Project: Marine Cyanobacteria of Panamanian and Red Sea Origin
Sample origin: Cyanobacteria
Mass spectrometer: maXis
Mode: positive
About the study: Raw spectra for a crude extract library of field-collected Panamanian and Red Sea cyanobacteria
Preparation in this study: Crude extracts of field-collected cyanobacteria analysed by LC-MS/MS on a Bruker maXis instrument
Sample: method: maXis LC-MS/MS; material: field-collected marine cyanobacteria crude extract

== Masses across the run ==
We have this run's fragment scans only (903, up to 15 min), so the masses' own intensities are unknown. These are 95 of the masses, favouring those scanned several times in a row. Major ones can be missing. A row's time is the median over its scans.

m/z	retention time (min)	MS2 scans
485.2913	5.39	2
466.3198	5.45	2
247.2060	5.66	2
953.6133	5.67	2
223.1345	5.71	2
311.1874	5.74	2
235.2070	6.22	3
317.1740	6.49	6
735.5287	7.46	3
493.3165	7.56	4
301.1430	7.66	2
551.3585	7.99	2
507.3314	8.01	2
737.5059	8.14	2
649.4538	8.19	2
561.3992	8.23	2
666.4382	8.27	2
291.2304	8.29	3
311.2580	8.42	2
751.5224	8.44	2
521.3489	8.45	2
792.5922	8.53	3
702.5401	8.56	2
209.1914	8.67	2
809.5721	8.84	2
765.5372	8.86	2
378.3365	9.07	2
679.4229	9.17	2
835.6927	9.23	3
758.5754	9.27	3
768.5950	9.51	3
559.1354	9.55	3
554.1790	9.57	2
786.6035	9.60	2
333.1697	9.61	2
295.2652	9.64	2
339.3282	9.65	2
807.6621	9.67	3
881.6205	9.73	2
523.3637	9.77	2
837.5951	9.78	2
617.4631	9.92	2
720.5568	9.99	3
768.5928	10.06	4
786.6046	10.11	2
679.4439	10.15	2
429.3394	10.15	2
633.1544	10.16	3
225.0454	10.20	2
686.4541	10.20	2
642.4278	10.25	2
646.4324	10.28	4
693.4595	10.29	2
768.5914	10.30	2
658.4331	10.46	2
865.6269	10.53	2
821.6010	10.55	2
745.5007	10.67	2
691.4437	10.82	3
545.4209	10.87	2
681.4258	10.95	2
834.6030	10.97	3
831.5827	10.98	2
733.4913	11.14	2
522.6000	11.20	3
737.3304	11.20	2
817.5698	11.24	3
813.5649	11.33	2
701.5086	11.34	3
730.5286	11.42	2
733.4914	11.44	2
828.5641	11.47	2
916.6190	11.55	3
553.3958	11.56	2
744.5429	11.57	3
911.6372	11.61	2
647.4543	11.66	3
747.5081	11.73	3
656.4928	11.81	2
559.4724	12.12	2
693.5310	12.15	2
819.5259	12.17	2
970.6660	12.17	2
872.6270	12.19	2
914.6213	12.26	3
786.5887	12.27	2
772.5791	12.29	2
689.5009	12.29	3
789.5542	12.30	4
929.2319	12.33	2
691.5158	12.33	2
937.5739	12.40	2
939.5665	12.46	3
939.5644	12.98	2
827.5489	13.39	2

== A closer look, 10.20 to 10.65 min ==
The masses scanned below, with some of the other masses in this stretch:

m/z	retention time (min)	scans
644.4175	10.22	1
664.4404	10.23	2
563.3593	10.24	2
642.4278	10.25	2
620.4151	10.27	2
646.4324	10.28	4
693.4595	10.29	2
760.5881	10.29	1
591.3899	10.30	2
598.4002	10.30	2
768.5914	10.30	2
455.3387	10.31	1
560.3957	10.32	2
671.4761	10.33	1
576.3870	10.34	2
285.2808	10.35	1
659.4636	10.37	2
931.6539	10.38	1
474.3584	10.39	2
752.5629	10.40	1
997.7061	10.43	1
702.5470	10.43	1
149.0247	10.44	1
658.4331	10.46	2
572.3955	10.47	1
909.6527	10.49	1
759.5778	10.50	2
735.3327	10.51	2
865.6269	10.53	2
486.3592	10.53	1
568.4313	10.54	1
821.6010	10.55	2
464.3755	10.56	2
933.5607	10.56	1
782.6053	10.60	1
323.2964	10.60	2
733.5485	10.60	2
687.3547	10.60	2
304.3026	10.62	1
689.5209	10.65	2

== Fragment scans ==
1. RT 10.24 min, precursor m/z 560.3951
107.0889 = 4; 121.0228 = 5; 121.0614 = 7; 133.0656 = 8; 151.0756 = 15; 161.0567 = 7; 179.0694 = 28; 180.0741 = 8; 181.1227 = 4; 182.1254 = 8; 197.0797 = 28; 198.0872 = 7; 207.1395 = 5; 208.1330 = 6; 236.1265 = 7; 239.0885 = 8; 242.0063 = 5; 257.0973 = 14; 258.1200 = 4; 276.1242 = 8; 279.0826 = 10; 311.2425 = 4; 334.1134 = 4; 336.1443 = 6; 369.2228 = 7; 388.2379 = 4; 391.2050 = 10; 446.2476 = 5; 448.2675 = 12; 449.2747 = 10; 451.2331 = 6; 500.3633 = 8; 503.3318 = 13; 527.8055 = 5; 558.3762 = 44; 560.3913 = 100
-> Tentative composition C31H55NNaO6+. This scan alone may not settle the call. (p = 0.60)

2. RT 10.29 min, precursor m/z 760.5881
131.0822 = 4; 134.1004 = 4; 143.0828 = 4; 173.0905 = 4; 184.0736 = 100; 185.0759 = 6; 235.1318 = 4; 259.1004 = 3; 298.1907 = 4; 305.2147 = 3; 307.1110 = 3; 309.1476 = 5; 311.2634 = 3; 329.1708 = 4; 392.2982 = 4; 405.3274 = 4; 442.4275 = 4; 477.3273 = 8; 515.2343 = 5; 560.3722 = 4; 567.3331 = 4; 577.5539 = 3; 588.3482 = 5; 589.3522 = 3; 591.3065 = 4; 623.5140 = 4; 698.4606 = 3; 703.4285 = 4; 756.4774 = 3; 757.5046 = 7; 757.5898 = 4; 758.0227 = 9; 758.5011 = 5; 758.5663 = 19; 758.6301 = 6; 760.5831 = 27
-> Likely formula C42H82NO8P ([M+H]+, ion C42H83NO8P+). (p = 0.75) Class: Glycerophospholipids.

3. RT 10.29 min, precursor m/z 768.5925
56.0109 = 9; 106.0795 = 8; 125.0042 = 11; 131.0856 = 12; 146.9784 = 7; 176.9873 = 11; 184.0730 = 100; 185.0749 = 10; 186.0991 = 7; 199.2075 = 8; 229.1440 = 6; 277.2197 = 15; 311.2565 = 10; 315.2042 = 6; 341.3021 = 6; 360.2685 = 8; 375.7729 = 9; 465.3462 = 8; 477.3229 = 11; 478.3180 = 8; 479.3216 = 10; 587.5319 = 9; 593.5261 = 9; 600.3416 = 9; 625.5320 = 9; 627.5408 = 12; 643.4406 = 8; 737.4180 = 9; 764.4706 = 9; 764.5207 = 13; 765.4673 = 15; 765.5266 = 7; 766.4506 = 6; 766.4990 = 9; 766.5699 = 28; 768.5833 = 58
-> Assigned ions: 625.5320 C38H74O4P+, 311.2565 C19H35O3+, 184.0730 C5H15NO4P+, 131.0856 C10H11+. Likely formula C44H82NO7P ([M+H]+, ion C44H83NO7P+). (p = 0.75) Class: Glycerophospholipids.

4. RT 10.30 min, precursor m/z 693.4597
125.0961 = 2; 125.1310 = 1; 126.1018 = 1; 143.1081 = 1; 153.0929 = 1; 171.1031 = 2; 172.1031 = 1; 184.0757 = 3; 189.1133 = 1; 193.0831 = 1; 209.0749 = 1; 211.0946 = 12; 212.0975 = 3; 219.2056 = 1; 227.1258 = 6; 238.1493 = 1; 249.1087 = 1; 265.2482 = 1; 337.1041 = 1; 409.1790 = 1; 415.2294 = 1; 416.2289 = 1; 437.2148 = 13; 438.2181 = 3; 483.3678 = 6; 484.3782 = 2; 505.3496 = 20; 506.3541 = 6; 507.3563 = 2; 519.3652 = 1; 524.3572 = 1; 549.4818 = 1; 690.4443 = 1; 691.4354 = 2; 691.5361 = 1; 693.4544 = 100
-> Tentative composition C37H66NaO10+.

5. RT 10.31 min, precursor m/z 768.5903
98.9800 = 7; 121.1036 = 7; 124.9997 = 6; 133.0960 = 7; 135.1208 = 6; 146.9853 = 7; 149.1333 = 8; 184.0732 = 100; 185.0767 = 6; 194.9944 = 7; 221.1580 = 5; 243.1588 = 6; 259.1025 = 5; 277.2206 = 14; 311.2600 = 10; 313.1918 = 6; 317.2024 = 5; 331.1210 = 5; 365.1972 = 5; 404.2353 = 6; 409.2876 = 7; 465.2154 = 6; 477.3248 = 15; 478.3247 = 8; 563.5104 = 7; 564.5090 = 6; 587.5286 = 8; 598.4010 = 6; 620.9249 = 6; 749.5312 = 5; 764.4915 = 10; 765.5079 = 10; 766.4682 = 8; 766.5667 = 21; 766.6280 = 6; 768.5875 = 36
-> Assigned product ions: 563.5104 C33H72O4P+, 478.3247 C24H49NO6P+, 311.2600 C19H35O3+, 184.0732 C5H15NO4P+, 149.1333 C11H17+, 146.9853 C4H4O4P+. Tentative composition C44H83NO7P+. (p = 0.82) Class: Glycerophospholipids.

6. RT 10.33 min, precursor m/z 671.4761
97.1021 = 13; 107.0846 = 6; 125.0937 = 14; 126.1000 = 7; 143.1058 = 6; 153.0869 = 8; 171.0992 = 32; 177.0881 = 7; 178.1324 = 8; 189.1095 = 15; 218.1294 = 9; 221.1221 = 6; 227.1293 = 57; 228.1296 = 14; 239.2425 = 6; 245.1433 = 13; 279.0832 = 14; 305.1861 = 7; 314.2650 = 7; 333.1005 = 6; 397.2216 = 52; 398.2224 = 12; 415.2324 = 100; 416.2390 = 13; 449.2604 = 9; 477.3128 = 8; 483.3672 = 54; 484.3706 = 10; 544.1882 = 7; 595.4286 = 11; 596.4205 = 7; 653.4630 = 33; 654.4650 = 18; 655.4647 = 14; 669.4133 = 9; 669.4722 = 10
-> Tentative composition C37H67O10+.

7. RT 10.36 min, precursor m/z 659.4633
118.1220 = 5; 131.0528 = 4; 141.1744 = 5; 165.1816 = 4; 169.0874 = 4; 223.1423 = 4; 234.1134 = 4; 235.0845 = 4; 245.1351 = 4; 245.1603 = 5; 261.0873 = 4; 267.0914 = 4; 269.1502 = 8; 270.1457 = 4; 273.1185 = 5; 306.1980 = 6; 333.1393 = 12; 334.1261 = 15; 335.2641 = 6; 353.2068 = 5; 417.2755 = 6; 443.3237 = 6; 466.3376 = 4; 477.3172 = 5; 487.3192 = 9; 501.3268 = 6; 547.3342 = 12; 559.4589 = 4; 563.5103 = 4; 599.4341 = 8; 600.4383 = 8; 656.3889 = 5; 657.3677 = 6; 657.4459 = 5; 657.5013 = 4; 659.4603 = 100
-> Likely formula C36H64N2O7 ([M+Na]+, ion C36H64N2NaO7+). This scan alone may not settle the call. (p = 0.78)

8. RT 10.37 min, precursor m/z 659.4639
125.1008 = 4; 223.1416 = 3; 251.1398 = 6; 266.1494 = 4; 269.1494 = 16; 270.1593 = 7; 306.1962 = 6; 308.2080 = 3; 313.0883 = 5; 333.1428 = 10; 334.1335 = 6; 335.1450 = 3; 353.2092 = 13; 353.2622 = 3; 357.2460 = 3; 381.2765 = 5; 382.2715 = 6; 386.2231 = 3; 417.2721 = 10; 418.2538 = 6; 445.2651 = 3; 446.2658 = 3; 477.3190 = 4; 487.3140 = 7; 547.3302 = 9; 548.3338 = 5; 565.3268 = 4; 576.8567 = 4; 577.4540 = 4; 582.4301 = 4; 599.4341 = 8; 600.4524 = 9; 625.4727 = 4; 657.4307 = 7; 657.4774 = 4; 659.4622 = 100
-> Likely formula C36H64N2O7 ([M+Na]+, ion C36H64N2NaO7+). This scan alone may not settle the call. (p = 0.73)

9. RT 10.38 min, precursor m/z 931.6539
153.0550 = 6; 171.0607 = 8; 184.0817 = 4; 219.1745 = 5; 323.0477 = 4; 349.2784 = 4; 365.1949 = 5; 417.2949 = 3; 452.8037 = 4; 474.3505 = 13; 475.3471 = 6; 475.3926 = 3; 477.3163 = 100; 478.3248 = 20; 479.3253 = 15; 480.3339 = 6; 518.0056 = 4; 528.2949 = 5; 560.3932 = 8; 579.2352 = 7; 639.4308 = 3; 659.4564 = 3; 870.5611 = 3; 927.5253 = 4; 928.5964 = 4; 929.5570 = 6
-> Assigned ions: 579.2352 C27H40NaO12+, 475.3471 C29H47O5+, 153.0550 C8H9O3+. Tentative composition C52H92NaO12+. (p = 0.66)

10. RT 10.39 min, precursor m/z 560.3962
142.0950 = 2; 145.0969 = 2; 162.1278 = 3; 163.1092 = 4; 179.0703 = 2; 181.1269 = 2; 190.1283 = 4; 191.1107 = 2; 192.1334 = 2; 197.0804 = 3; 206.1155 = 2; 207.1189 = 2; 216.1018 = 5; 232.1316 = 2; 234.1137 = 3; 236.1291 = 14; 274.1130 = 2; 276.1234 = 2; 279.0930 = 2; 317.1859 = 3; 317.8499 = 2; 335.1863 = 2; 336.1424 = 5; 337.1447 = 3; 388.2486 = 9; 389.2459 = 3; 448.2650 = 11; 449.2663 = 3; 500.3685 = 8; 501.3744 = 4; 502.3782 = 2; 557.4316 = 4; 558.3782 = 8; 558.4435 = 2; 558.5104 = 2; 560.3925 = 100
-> Tentative composition C31H55NNaO6+. This scan alone may not settle the call. (p = 0.68)

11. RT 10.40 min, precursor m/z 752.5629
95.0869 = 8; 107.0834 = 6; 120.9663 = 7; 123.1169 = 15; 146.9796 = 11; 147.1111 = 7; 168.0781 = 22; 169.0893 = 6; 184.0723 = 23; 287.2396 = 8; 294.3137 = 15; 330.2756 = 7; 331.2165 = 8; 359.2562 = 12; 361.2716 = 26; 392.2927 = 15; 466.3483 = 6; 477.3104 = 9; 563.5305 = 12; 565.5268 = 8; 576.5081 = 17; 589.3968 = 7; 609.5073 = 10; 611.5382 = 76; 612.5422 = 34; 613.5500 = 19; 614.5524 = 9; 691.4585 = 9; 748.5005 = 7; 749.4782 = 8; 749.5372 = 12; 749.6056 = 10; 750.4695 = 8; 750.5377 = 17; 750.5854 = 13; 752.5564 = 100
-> Fragment formulas: 361.2716 C23H37O3+, 294.3137 C20H40N+, 184.0723 C5H15NO4P+, 168.0781 C5H15NO3P+. Tentative composition C43H79NO7P+. (p = 0.73) Class: Glycerophospholipids.

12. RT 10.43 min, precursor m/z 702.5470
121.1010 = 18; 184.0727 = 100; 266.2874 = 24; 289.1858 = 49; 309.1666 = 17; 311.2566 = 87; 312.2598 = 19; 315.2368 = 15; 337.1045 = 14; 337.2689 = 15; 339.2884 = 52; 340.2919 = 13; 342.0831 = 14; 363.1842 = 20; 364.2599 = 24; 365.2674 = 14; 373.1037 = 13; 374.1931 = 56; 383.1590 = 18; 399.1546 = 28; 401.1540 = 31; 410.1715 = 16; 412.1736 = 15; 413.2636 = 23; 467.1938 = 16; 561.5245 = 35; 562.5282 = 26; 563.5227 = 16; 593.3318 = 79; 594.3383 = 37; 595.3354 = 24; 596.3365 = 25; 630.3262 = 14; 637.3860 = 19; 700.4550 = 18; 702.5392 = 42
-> Assigned product ions: 561.5245 C37H69O3+, 339.2884 C21H39O3+, 311.2566 C19H35O3+, 184.0727 C5H15NO4P+. Tentative composition C39H77NO7P+.

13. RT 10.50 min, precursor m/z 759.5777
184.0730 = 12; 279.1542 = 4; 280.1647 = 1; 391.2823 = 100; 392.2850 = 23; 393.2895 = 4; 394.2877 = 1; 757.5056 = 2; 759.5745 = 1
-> Tentative composition C44H80NaO8+. (p = 0.78)

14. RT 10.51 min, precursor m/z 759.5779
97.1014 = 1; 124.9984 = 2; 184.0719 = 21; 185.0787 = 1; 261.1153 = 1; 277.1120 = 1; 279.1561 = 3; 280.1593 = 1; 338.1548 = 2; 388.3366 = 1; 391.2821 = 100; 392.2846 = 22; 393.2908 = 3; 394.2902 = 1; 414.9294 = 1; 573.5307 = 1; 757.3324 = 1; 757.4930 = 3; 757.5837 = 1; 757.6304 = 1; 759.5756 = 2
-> Tentative composition C44H80NaO8+. (p = 0.78)

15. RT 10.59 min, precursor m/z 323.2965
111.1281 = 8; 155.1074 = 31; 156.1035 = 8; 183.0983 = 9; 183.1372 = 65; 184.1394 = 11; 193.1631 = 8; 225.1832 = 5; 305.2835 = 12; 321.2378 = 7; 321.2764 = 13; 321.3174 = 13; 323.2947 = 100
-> Likely formula C21H38O2 ([M+H]+, ion C21H39O2+). (p = 0.77).
Structure candidates for C21H38O2 [M+H]+, most likely first: 3-Hexadecyl-5-methylfuran-2(5H)-one, CCCCCCCCCCCCCCCCC1=CC(C)OC1=O 11%; decyl undec-10-ynoate, C#CCCCCCCCCC(=O)OCCCCCCCCCC 9%; something else 80%

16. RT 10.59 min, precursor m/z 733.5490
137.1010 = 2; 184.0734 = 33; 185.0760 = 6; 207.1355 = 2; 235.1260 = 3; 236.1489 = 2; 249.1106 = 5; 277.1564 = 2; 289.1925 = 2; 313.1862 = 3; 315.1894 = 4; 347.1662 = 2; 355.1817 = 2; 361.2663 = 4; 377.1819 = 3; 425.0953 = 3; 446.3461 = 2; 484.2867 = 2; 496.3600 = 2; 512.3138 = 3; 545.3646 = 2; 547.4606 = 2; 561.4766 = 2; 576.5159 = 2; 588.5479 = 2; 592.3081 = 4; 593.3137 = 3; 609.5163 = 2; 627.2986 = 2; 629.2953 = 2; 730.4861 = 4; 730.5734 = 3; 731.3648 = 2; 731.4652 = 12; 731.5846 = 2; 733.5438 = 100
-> Tentative composition C39H78N2O8P+. Another ion of the same compound would help confirm this. (p = 0.54)

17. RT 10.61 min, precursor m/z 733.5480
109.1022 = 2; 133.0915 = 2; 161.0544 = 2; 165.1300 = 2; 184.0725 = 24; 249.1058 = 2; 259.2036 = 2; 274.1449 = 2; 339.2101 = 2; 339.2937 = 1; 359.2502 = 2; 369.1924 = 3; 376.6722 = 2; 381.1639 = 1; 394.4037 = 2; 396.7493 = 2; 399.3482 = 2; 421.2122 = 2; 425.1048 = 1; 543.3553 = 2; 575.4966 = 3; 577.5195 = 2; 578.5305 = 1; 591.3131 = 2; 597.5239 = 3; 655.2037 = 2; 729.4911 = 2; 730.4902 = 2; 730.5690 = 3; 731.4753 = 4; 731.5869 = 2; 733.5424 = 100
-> Tentative composition C39H78N2O8P+.

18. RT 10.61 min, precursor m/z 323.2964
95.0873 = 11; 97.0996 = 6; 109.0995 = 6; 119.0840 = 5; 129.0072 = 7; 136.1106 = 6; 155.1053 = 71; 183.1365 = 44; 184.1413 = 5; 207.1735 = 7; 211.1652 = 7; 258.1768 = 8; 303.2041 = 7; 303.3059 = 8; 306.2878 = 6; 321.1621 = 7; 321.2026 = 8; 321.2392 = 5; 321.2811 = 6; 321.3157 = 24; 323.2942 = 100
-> Likely formula C21H38O2 ([M+H]+, ion C21H39O2+). (p = 0.79)

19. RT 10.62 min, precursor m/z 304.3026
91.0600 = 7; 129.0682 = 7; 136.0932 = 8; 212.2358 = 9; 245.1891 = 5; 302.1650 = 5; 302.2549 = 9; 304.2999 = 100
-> [M]+ of C21H38N; a weak lead is Benzododecinium, CCCCCCCCCCCC[N+](C)(C)Cc1ccccc1 or something close to it.

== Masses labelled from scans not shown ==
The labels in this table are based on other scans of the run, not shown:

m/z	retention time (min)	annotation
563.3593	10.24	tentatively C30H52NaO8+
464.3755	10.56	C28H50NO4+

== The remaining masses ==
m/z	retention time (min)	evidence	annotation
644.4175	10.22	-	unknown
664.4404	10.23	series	probably a PEG-type polymer or detergent, one of a series with steps of C2H4O
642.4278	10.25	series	probably a PEG-type polymer or detergent, one of a series with steps of C2H4O
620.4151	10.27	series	probably a PEG-type polymer or detergent, one of a series with steps of C2H4O
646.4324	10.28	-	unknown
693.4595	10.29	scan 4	tentatively C37H66NaO10+
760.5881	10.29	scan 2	probably C42H82NO8P [M+H]+
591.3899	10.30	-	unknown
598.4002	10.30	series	probably a PEG-type polymer or detergent, one of a series with steps of C2H4O
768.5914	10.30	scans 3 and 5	probably C44H82NO7P [M+H]+
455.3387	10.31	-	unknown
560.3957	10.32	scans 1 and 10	tentatively C31H55NNaO6+
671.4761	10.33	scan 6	tentatively C37H67O10+
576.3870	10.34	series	probably a PEG-type polymer or detergent, one of a series with steps of C2H4O
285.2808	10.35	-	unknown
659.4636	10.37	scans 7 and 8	probably C36H64N2O7 [M+Na]+
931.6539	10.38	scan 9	tentatively C52H92NaO12+
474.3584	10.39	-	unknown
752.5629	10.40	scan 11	tentatively C43H79NO7P+
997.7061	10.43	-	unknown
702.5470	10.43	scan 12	tentatively C39H77NO7P+
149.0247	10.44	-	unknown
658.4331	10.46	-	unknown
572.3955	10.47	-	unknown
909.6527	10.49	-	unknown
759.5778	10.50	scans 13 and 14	tentatively C44H80NaO8+
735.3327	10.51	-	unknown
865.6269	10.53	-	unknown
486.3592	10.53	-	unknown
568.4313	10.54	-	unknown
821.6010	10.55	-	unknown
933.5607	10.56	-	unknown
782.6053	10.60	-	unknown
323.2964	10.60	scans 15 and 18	probably C21H38O2 [M+H]+
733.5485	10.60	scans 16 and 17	tentatively C39H78N2O8P+
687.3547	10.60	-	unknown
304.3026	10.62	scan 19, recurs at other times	tentatively Benzododecinium or an isomer, C21H38N [M]+, usually a lab contaminant (perhaps background, or a peak's tail)
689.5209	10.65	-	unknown